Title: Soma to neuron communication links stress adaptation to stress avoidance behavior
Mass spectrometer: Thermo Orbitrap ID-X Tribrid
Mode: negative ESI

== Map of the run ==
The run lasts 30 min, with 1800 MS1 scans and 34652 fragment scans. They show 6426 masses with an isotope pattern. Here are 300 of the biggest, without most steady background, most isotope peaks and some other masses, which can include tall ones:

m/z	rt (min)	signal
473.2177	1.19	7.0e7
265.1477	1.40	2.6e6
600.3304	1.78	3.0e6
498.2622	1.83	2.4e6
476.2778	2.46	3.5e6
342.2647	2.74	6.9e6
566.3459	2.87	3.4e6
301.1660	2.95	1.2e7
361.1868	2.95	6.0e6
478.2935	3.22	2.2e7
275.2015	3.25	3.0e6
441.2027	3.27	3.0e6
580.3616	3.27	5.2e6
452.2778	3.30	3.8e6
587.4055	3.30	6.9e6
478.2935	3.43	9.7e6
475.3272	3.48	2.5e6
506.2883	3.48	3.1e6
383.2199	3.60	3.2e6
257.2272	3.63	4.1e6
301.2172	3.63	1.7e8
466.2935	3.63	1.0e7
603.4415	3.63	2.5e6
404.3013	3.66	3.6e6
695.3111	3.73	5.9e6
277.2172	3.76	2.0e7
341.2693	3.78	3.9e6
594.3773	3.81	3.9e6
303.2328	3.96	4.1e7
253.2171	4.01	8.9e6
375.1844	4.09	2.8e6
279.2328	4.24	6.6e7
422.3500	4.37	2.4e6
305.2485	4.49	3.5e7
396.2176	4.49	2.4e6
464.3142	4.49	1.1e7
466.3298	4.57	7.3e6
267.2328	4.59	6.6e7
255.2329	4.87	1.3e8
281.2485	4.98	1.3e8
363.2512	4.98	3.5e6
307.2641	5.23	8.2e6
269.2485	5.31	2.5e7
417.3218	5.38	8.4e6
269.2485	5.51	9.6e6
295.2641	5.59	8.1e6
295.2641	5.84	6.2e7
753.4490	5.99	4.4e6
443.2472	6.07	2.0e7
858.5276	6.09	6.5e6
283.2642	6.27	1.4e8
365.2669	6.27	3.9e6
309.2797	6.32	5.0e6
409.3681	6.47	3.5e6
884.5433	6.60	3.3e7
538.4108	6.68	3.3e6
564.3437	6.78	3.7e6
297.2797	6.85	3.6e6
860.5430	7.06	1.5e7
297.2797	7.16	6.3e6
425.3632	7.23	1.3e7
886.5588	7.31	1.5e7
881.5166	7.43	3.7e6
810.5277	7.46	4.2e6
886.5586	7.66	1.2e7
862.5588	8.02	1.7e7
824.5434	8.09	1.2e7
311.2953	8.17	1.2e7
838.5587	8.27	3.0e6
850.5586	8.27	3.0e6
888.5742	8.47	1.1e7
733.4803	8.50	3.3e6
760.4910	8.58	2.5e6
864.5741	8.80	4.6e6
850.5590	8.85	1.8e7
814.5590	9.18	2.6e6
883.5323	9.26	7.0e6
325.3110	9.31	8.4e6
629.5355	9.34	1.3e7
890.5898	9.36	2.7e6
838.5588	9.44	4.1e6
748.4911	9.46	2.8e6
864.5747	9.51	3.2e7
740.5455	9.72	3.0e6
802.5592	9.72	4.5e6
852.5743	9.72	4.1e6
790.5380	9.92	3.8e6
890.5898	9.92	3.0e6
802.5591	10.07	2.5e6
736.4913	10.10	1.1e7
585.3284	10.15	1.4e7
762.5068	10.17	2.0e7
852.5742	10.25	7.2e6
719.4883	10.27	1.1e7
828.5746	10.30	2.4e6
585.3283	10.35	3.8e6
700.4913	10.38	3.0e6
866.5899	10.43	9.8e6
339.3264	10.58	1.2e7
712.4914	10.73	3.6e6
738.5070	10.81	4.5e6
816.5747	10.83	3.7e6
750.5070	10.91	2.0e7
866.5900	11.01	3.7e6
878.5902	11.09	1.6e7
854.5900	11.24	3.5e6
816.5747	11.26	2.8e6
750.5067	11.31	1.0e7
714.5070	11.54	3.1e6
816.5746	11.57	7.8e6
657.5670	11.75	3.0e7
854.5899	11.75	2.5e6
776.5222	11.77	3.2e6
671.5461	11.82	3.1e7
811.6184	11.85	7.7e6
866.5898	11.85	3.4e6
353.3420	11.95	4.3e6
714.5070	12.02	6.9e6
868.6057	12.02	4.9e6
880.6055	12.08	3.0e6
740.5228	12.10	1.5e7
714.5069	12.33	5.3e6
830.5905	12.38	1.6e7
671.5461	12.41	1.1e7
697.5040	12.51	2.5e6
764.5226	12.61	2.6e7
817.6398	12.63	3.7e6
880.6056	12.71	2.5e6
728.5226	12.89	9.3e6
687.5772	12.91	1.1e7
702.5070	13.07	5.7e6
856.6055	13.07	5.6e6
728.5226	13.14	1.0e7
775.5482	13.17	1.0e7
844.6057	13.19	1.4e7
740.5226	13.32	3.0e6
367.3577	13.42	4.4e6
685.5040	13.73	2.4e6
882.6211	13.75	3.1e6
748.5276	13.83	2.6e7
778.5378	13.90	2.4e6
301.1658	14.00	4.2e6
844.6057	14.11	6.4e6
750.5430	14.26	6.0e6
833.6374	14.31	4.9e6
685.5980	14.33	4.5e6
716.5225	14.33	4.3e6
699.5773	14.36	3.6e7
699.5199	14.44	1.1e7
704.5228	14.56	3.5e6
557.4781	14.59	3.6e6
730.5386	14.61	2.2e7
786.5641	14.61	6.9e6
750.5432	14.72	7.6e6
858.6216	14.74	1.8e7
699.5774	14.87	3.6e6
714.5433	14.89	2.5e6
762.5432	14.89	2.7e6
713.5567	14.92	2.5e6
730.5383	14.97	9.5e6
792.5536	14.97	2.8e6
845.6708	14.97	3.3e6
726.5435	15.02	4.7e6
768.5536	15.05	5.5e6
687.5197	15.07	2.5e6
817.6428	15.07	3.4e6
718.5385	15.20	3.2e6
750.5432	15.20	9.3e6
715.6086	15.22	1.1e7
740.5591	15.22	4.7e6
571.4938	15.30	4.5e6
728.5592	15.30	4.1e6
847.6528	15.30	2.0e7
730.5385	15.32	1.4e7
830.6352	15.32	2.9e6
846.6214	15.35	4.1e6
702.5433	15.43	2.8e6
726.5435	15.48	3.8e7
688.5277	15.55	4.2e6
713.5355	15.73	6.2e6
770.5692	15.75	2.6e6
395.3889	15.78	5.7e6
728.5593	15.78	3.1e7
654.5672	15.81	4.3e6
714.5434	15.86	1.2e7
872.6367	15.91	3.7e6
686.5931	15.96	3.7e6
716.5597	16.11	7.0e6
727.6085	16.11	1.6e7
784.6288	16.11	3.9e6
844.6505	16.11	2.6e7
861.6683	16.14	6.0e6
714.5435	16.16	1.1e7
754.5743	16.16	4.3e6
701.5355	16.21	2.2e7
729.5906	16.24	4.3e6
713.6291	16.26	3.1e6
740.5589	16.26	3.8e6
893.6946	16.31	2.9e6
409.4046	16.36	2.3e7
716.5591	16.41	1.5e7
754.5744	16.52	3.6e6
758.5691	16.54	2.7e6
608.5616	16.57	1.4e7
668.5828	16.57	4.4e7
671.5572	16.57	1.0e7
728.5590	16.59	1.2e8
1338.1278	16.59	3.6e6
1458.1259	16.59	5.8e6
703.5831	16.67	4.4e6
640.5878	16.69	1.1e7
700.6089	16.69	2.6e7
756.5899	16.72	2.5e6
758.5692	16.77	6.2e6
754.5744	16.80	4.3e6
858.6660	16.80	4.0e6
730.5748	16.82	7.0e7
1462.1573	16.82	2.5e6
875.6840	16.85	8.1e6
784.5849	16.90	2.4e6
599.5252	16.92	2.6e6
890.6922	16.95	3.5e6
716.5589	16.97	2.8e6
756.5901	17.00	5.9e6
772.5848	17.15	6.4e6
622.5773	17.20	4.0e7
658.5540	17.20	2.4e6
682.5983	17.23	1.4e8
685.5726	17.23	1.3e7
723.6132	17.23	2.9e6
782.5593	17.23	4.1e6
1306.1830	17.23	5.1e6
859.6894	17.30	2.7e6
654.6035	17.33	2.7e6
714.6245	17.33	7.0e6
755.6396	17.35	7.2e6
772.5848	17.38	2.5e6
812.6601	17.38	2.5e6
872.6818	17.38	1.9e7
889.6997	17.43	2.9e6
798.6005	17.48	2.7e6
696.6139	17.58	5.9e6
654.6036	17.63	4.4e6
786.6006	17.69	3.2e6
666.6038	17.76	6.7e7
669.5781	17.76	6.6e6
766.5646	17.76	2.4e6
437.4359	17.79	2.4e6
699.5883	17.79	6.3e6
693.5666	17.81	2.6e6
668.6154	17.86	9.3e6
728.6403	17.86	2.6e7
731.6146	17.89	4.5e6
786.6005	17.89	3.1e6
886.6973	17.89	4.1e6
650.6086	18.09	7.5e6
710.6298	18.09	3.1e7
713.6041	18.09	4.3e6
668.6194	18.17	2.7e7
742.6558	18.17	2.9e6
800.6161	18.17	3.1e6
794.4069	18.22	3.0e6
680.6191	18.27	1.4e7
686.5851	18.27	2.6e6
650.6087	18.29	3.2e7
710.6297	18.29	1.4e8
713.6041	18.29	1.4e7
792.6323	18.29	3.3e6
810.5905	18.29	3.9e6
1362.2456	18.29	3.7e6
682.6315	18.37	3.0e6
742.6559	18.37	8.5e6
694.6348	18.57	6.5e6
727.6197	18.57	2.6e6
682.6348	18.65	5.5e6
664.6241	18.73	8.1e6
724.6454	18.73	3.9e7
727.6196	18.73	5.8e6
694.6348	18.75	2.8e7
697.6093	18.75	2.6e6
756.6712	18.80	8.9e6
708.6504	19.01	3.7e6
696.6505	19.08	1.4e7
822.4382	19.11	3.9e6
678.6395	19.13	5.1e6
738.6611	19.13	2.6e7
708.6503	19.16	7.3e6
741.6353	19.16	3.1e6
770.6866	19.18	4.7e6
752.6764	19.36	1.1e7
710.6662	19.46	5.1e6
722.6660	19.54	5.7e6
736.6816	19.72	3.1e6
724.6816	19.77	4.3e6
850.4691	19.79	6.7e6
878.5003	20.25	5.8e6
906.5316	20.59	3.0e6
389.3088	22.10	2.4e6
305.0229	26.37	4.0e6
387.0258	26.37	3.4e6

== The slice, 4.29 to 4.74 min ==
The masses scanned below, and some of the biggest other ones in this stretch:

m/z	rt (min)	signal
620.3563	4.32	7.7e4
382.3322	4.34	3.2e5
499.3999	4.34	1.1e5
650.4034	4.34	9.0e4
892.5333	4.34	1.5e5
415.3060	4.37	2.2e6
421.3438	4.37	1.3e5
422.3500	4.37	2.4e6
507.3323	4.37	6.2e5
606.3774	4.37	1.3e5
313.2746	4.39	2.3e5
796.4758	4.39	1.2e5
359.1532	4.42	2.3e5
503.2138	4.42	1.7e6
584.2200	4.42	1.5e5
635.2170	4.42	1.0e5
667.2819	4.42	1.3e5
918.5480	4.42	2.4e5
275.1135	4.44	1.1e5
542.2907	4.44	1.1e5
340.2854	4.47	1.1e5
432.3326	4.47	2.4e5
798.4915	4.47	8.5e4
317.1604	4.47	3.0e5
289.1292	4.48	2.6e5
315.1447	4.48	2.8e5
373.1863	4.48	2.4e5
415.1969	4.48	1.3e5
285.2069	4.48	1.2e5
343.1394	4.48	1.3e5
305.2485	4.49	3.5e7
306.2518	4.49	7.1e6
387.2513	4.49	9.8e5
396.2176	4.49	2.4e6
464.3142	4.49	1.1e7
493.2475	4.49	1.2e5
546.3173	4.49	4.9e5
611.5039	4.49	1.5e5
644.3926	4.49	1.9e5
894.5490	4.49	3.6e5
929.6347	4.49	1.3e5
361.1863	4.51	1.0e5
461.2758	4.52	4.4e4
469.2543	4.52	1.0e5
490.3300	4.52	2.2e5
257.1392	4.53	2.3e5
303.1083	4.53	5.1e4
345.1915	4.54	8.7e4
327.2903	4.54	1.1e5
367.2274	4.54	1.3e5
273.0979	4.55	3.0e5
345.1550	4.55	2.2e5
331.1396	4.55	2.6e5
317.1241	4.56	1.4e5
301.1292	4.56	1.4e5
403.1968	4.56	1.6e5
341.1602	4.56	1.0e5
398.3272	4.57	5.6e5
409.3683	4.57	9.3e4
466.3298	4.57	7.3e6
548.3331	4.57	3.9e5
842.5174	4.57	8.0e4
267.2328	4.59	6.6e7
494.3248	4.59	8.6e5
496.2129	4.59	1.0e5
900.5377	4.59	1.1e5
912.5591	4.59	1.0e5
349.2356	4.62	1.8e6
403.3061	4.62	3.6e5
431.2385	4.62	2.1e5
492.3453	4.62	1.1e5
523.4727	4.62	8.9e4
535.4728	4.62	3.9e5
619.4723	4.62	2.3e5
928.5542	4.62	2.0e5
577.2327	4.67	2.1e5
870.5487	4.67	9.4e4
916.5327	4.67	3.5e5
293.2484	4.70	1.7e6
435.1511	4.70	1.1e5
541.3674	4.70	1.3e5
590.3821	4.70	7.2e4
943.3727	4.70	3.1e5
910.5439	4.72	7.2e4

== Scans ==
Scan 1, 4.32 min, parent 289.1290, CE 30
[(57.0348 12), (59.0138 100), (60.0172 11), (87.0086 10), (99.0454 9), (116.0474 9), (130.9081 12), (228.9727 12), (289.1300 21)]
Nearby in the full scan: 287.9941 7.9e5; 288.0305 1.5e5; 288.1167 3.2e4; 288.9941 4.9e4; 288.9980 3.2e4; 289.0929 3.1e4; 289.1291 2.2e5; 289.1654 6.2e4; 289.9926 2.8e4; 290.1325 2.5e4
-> Best ion formula, uncertain: C13H21O7-. Confidence 0.77.
Annotated peaks:
m/z 289.1300 precursor
m/z 99.0454 C5H7O2-
m/z 87.0086 C3H3O3-
m/z 59.0138 C2H3O2-
m/z 57.0348 C3H5O-

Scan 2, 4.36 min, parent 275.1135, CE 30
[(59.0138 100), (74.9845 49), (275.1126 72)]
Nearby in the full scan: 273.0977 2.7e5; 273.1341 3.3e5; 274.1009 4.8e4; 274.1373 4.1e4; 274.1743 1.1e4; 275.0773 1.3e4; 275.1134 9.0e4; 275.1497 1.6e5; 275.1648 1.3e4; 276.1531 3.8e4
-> The ion is C12H19O7-. A better scan would help confirm this. Confidence 0.96. The spectrum may be mixed.
Annotated peaks:
m/z 275.1126 precursor
m/z 59.0138 C2H3O2-

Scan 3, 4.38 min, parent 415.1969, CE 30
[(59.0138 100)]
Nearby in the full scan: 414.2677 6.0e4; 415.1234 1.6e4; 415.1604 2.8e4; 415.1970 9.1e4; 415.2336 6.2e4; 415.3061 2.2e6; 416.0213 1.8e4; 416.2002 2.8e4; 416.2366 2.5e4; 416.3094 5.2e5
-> The ion is C20H31O9-. Confidence 0.94.
Annotated peaks:
m/z 59.0138 C2H3O2-

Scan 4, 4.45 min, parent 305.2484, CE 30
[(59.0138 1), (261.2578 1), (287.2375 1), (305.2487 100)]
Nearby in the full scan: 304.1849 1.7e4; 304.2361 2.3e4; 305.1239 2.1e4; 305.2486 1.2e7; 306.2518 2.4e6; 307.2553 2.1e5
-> Ion C20H33O2-, likely [M-H]- of C20H34O2; structure open. Confidence 0.99.
Annotated peaks:
m/z 305.2487 precursor
m/z 287.2375 C20H31O- (loss of H2O)
m/z 261.2578 C19H33- (loss of CO2)
m/z 59.0138 C2H3O2-

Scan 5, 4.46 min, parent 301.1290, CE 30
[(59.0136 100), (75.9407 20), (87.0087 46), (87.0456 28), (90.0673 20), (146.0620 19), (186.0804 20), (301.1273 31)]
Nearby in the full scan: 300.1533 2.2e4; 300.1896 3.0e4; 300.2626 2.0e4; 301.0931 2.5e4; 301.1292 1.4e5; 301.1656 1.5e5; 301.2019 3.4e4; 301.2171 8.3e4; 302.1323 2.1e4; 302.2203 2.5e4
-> The ion is C14H21O7-. Confidence 0.98.
Annotated peaks:
m/z 301.1273 precursor
m/z 87.0456 C4H7O2-
m/z 87.0087 C3H3O3-
m/z 59.0136 C2H3O2-

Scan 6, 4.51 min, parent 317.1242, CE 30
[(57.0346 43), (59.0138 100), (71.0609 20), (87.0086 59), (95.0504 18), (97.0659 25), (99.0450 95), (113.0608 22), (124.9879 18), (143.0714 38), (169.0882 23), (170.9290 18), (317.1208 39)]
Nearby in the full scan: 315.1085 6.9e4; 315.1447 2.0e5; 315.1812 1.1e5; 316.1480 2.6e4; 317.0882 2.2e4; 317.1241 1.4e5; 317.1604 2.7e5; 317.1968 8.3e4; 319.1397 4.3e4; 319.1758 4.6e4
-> Best ion formula, uncertain: C14H21O8-. Confidence 0.57. The spectrum may be mixed.
Annotated peaks:
m/z 317.1208 precursor
m/z 143.0714 C7H11O3-
m/z 113.0608 C6H9O2-
m/z 99.0450 C5H7O2-
m/z 97.0659 C6H9O-
m/z 95.0504 C6H7O-
m/z 87.0086 C3H3O3-
m/z 59.0138 C2H3O2-
m/z 57.0346 C3H5O-

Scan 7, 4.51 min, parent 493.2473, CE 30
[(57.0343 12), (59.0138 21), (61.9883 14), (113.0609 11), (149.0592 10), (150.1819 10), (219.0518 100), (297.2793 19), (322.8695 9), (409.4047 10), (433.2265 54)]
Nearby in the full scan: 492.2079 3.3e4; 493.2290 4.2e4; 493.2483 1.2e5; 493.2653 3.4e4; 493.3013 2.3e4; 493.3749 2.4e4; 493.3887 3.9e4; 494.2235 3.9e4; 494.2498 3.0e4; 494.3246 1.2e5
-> Precursor loses C2H4O2 to 433.2265. The spectrum may be mixed.

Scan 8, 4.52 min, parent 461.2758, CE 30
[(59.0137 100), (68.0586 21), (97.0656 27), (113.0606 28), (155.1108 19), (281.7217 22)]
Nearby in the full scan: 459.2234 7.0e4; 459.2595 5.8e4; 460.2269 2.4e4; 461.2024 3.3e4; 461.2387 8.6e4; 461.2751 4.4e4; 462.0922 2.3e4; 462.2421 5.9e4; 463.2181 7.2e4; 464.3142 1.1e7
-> Tentative formulas, best first: C24H45O4S2- 0.14; C23H41O9- 0.11. The spectrum may be mixed.

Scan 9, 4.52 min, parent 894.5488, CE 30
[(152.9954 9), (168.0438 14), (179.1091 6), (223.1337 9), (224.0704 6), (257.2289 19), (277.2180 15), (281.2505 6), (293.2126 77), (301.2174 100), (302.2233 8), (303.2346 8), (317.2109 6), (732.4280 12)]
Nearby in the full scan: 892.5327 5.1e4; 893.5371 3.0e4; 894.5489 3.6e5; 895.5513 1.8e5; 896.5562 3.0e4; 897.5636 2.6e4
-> Tentatively CCCCCC=CCC=CCC=CC=CC(O)CCCC(=O)OC(COC(=O)CCCCCCCCc1oc(CCC)c(C)c1C)COP(=O)([O-])OCC[N+](C)(C)C or a related isomer (C46H78NO10P, [M+CH3COO]-). Confidence 0.52. Class: Glycerophospholipids.
Annotated peaks:
m/z 301.2174 C20H29O2-
m/z 293.2126 C18H29O3-
m/z 277.2180 C18H29O2-
m/z 223.1337 C13H19O3-
m/z 168.0438 C4H11NO4P-
m/z 152.9954 C3H6O5P-

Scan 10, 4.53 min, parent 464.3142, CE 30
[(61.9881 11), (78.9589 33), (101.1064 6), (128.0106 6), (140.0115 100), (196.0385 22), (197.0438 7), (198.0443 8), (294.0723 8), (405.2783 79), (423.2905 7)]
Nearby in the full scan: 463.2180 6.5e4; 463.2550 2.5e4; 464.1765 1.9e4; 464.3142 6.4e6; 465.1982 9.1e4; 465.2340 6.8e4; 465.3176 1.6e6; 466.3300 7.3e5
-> Best ion formula, uncertain: C23H47NO6P-. Confidence 0.88.
Annotated peaks:
m/z 405.2783 C21H42O5P- (loss of C2H5NO)
m/z 196.0385 C5H11NO5P-
m/z 140.0115 C2H7NO4P-
m/z 78.9589 O3P-

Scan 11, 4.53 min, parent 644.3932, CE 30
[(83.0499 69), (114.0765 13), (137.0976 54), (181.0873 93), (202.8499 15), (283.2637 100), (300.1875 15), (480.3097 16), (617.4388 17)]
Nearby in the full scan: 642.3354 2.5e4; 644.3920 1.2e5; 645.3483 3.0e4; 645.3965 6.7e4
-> Tentatively the lipid PE 28:3;O (C33H60NO9P, [M-H]-). A better scan would help confirm this. Confidence 0.71.
Annotated peaks:
m/z 480.3097 C23H47NO7P-
m/z 300.1875 C23H24-•
m/z 283.2637 C18H35O2-
m/z 181.0873 C10H13O3-
m/z 137.0976 C9H13O-
m/z 83.0499 C5H7O-

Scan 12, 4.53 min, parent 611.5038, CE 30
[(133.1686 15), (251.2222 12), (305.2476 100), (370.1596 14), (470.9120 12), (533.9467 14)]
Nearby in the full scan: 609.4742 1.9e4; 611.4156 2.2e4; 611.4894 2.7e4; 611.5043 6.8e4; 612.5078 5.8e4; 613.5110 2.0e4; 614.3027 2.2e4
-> Comes out with scan 4, and together they fit one molecule, C20H34O2, as [M-H]- there and [2M-H]- here. So this ion is probably C40H67O4-.
Annotated peaks:
m/z 305.2476 C20H33O2-

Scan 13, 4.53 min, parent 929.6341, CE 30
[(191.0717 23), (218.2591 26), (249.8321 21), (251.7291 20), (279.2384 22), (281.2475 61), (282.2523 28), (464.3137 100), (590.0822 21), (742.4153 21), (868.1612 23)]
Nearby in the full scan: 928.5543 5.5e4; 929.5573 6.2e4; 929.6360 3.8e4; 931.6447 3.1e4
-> Comes out with scan 10, and the two masses fit one molecule, C23H48NO6P, as [M-H]- there and [2M-H]- here. That would make the ion C46H95N2O12P2-.
Annotated peaks:
m/z 464.3137 C23H47NO6P-
m/z 281.2475 C18H33O2-

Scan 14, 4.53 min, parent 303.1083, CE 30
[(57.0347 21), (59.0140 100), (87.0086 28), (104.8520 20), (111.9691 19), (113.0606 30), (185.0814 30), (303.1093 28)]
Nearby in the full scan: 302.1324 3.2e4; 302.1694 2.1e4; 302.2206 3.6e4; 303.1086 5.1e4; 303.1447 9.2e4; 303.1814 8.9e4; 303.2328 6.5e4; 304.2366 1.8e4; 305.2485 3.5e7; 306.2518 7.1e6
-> Best ion formula, uncertain: C13H19O8-. Confidence 0.62. The spectrum may be mixed.
Annotated peaks:
m/z 303.1093 precursor
m/z 185.0814 C9H13O4-
m/z 113.0606 C6H9O2-
m/z 87.0086 C3H3O3-
m/z 59.0140 C2H3O2-
m/z 57.0347 C3H5O-

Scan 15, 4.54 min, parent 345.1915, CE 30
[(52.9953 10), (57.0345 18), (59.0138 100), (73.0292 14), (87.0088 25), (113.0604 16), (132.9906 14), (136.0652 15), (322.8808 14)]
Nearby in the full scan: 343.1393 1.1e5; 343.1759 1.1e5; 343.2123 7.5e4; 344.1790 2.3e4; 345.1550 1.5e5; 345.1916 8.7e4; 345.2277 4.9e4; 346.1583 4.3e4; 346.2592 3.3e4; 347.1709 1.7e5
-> The ion is C17H29O7-. Confidence 0.98.
Annotated peaks:
m/z 113.0604 C6H9O2-
m/z 87.0088 C3H3O3-
m/z 73.0292 C3H5O2-
m/z 59.0138 C2H3O2-
m/z 57.0345 C3H5O-

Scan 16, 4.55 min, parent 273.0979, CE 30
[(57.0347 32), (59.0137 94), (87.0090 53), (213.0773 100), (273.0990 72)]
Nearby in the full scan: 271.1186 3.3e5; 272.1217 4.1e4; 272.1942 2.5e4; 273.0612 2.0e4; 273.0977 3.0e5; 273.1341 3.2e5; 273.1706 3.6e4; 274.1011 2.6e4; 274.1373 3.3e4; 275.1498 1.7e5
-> The ion is C12H17O7-. Confidence 0.99.
Annotated peaks:
m/z 273.0990 precursor
m/z 213.0773 C10H13O5- (loss of C2H4O2)
m/z 87.0090 C3H3O3-
m/z 59.0137 C2H3O2-
m/z 57.0347 C3H5O-

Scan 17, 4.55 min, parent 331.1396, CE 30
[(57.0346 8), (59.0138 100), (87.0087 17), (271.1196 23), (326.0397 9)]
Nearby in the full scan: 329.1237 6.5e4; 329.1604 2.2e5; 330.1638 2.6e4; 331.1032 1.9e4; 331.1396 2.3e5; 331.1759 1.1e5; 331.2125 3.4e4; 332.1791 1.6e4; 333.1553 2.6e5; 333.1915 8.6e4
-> The ion is C15H23O8-. Confidence 0.99.
Annotated peaks:
m/z 87.0087 C3H3O3-
m/z 59.0138 C2H3O2-
m/z 57.0346 C3H5O-

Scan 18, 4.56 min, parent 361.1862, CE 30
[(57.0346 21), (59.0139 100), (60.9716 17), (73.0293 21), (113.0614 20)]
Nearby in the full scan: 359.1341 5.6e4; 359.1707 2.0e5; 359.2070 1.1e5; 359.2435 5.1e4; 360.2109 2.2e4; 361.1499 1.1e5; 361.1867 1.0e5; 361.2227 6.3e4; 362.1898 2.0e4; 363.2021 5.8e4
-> The ion is C17H29O8-. Confidence 0.99.
Annotated peaks:
m/z 113.0614 C6H9O2-
m/z 73.0293 C3H5O2-
m/z 59.0139 C2H3O2-
m/z 57.0346 C3H5O-

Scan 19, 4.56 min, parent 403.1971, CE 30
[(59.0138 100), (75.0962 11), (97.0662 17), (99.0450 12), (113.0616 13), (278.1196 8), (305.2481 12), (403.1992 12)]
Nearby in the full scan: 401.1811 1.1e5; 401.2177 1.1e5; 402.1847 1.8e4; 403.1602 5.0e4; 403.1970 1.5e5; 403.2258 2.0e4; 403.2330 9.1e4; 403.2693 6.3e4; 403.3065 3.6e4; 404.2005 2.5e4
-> The ion is C19H31O9-. Confidence 0.99.
Annotated peaks:
m/z 403.1992 precursor
m/z 113.0616 C6H9O2-
m/z 99.0450 C5H7O2-
m/z 97.0662 C6H9O-
m/z 59.0138 C2H3O2-

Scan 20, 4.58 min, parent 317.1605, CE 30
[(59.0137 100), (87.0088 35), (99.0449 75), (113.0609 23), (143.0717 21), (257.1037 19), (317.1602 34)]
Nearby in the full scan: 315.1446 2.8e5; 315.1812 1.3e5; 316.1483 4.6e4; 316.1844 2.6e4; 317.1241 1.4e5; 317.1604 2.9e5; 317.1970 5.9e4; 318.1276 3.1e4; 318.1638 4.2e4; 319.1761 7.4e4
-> The ion is C15H25O7-. Confidence 0.92.
Annotated peaks:
m/z 317.1602 precursor
m/z 257.1037 C12H17O6- (loss of C3H8O)
m/z 143.0717 C7H11O3-
m/z 113.0609 C6H9O2-
m/z 99.0449 C5H7O2-
m/z 87.0088 C3H3O3-
m/z 59.0137 C2H3O2-

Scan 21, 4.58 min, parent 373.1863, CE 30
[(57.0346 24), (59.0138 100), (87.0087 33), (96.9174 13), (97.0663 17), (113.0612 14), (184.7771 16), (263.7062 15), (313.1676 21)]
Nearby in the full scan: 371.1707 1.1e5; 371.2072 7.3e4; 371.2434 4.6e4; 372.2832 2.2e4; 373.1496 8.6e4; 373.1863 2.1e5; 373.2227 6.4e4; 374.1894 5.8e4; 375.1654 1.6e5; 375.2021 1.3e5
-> The ion is C18H29O8-. Confidence 0.98.
Annotated peaks:
m/z 113.0612 C6H9O2-
m/z 97.0663 C6H9O-
m/z 87.0087 C3H3O3-
m/z 59.0138 C2H3O2-
m/z 57.0346 C3H5O-

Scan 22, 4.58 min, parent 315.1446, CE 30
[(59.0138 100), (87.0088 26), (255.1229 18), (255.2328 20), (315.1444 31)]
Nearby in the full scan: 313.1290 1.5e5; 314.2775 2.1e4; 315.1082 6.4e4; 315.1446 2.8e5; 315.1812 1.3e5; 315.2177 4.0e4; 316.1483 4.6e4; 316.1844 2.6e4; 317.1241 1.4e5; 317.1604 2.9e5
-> The ion is C15H23O7-. This ion alone may not settle the call. Confidence 0.94.
Annotated peaks:
m/z 315.1444 precursor
m/z 255.1229 C13H19O5- (loss of C2H4O2)
m/z 87.0088 C3H3O3-
m/z 59.0138 C2H3O2-

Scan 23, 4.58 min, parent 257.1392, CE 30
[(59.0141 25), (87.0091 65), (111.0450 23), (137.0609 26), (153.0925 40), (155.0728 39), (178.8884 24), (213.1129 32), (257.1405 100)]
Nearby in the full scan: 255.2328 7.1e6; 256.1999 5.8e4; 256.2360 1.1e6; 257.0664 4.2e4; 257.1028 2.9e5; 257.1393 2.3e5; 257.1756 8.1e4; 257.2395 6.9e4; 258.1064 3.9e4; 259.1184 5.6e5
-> The ion is C13H21O5-. Confidence 1.00.
Annotated peaks:
m/z 257.1405 precursor
m/z 213.1129 C11H17O4- (loss of C2H4O)
m/z 153.0925 C9H13O2-
m/z 137.0609 C8H9O2-
m/z 111.0450 C6H7O2-
m/z 87.0091 C3H3O3-
m/z 59.0141 C2H3O2-

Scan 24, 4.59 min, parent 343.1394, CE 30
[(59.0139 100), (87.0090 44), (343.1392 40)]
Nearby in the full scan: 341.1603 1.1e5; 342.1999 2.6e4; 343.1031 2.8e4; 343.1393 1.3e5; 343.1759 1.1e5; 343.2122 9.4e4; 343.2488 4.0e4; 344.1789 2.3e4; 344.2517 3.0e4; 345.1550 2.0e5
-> The ion is C16H23O8-. Confidence 0.98.
Annotated peaks:
m/z 343.1392 precursor
m/z 87.0090 C3H3O3-
m/z 59.0139 C2H3O2-

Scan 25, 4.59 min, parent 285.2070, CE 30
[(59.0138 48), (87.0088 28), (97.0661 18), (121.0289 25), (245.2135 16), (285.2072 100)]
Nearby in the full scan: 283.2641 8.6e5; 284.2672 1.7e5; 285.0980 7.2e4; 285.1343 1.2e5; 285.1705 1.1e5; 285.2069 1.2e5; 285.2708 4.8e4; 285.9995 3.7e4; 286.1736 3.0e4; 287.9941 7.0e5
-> The ion is C16H29O4-. Confidence 0.91.
Annotated peaks:
m/z 285.2072 precursor
m/z 121.0289 C7H5O2-
m/z 97.0661 C6H9O-
m/z 87.0088 C3H3O3-
m/z 59.0138 C2H3O2-

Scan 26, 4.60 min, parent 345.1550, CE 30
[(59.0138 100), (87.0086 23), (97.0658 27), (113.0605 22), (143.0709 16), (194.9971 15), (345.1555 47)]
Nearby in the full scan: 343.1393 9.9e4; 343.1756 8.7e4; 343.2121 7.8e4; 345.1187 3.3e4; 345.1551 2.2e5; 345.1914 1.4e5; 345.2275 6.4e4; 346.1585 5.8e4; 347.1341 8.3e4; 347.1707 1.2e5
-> The ion is C16H25O8-. Confidence 0.97.
Annotated peaks:
m/z 345.1555 precursor
m/z 143.0709 C7H11O3-
m/z 113.0605 C6H9O2-
m/z 97.0658 C6H9O-
m/z 87.0086 C3H3O3-
m/z 59.0138 C2H3O2-

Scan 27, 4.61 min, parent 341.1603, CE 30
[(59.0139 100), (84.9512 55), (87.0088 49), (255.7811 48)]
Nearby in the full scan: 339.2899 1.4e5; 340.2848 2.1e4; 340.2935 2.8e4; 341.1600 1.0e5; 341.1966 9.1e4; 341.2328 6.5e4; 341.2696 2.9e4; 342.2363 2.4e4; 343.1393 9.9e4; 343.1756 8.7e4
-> The ion is C17H25O7-. Confidence 0.91.
Annotated peaks:
m/z 87.0088 C3H3O3-
m/z 59.0139 C2H3O2-

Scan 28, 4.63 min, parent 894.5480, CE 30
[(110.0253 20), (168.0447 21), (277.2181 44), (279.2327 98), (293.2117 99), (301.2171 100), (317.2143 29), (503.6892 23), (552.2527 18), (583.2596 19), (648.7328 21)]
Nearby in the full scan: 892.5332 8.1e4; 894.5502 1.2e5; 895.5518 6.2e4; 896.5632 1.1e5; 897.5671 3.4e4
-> Tentatively CCCCCC=CCC=CCC=CC=CC(O)CCCC(=O)OC(COC(=O)CCCCCCCCc1oc(CCC)c(C)c1C)COP(=O)([O-])OCC[N+](C)(C)C or a related isomer (C46H78NO10P, [M+CH3COO]-). A better scan would help confirm this. Confidence 0.52.
Annotated peaks:
m/z 317.2143 C23H27N-•
m/z 301.2171 C20H29O2-
m/z 293.2117 C18H29O3-
m/z 279.2327 C18H31O2-
m/z 277.2181 C18H29O2-
m/z 168.0447 C11H6NO-
m/z 110.0253 C5H4NO2-

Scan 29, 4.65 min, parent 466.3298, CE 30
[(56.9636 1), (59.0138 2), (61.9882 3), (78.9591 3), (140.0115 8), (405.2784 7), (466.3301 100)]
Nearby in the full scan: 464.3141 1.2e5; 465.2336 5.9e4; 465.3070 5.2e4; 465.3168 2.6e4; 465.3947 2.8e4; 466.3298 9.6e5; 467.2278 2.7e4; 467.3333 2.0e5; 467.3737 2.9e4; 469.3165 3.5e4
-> The ion is C23H49NO6P-. Confidence 1.00.
Annotated peaks:
m/z 466.3301 precursor
m/z 405.2784 C21H42O5P- (loss of C2H7NO)
m/z 140.0115 C2H7NO4P-
m/z 78.9591 O3P-
m/z 59.0138 C2H3O2-

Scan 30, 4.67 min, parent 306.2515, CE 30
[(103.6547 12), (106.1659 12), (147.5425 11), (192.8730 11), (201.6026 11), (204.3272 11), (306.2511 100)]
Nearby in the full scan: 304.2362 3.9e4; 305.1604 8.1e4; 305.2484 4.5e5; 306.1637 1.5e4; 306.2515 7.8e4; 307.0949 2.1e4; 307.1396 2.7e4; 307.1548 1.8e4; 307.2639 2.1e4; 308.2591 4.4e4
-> The ion is C20H33O2-. What was isolated is the M+1 isotope of that ion.

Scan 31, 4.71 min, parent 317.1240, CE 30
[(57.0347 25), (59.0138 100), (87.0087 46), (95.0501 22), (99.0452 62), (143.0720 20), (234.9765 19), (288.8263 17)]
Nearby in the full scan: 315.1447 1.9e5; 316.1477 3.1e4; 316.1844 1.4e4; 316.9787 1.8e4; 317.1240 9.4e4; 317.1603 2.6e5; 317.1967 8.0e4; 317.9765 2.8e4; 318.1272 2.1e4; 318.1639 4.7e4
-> Best ion formula, uncertain: C14H21O8-. Confidence 0.57. The spectrum may be mixed.
Annotated peaks:
m/z 143.0720 C7H11O3-
m/z 99.0452 C5H7O2-
m/z 95.0501 C6H7O-
m/z 87.0087 C3H3O3-
m/z 59.0138 C2H3O2-
m/z 57.0347 C3H5O-

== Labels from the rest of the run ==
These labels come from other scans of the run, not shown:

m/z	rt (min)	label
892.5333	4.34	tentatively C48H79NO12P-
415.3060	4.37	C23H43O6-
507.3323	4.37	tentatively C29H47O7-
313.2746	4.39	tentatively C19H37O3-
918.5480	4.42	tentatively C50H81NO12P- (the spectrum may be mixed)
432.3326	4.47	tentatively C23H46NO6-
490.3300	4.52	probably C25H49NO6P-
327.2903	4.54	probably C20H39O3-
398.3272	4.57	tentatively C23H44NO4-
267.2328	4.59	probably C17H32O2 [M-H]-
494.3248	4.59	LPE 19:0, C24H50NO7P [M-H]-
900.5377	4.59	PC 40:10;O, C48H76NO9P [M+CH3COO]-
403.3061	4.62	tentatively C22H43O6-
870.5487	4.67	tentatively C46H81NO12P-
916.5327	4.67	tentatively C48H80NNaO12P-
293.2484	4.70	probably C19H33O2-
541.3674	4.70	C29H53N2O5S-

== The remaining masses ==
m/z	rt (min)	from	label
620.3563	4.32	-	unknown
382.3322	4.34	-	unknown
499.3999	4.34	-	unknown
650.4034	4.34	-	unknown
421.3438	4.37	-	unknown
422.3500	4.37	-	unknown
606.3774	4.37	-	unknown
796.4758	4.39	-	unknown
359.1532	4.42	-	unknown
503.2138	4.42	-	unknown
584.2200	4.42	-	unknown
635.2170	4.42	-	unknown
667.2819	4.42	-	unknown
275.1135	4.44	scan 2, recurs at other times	probably C12H19O7- (the spectrum may be mixed) (perhaps background, or a peak's tail)
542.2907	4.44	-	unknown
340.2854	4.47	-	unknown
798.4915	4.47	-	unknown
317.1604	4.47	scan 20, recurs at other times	C15H25O7- (perhaps background, or a peak's tail)
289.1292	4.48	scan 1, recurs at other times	tentatively C13H21O7- (perhaps background, or a peak's tail)
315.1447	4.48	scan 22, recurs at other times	probably C15H23O7- (perhaps background, or a peak's tail)
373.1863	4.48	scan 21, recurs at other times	C18H29O8- (perhaps background, or a peak's tail)
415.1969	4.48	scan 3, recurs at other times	C20H31O9- (perhaps background, or a peak's tail)
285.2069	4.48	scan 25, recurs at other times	C16H29O4- (perhaps background, or a peak's tail)
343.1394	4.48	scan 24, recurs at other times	C16H23O8- (perhaps background, or a peak's tail)
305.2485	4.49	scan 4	probably C20H34O2 [M-H]-
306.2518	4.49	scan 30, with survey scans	probably an isotope peak of 305.2485
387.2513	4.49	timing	probably [M-H+CH3COONa]- of the molecule that gives 305.2485 (C20H34O2)
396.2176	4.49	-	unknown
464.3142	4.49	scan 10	tentatively C23H47NO6P-, which with 546.3173 and 929.6347 fits [M-H]- of C23H48NO6P
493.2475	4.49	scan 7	unknown
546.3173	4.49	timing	probably [M-H+CH3COONa]- of the molecule that gives 464.3142 (tentatively C23H48NO6P)
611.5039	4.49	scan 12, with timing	probably [2M-H]- of the molecule that gives 305.2485 (C20H34O2)
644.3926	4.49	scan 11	tentatively PE 28:3;O, C33H60NO9P [M-H]-
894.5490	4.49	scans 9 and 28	tentatively CCCCCC=CCC=CCC=CC=CC(O)CCCC(=O)OC(COC(=O)CCCCCCCCc1oc(CCC)c(C)c1C)COP(=O)([O-])OCC[N+](C)(C)C or an isomer, C46H78NO10P [M+CH3COO]-
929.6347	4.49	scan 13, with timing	probably [2M-H]- of the molecule that gives 464.3142 (tentatively C23H48NO6P)
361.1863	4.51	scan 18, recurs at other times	C17H29O8- (perhaps background, or a peak's tail)
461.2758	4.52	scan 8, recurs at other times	unknown (perhaps background, or a peak's tail)
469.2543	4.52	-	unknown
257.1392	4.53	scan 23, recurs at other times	C13H21O5- (perhaps background, or a peak's tail)
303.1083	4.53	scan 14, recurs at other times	tentatively C13H19O8- (the spectrum may be mixed) (perhaps background, or a peak's tail)
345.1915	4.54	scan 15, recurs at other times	C17H29O7- (perhaps background, or a peak's tail)
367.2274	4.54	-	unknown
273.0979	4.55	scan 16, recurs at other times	C12H17O7- (perhaps background, or a peak's tail)
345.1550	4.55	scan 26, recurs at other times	C16H25O8- (perhaps background, or a peak's tail)
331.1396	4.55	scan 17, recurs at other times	C15H23O8- (perhaps background, or a peak's tail)
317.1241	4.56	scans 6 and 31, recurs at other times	tentatively C14H21O8- (the spectrum may be mixed) (perhaps background, or a peak's tail)
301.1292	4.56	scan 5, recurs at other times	C14H21O7- (perhaps background, or a peak's tail)
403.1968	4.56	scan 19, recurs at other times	C19H31O9- (perhaps background, or a peak's tail)
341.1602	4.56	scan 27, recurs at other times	C17H25O7- (perhaps background, or a peak's tail)
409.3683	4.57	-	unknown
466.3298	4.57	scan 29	C23H49NO6P-
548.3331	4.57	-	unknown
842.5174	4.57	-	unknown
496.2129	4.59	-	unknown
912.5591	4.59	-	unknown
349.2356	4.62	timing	probably [M-H+CH3COONa]- of the molecule that gives 267.2328 (C17H32O2)
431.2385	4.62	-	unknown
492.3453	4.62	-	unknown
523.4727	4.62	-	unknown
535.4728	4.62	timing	probably [2M-H]- of the molecule that gives 267.2328 (C17H32O2)
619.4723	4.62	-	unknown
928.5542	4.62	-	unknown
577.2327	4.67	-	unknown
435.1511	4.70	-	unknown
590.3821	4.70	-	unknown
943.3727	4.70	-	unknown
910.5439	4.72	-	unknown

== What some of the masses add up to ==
- At 4.49 min, 3 masses probably come from one molecule, C20H34O2: 305.2485 [M-H]-, 387.2513 [M-H+CH3COONa]- and 611.5039 [2M-H]-.
- At 4.49 min, 3 masses probably come from one molecule, C23H48NO6P: 464.3142 [M-H]-, 546.3173 [M-H+CH3COONa]- and 929.6347 [2M-H]-.
- At 4.59 min, 3 masses probably come from one molecule, C17H32O2: 267.2328 [M-H]-, 349.2356 [M-H+CH3COONa]- and 535.4728 [2M-H]-.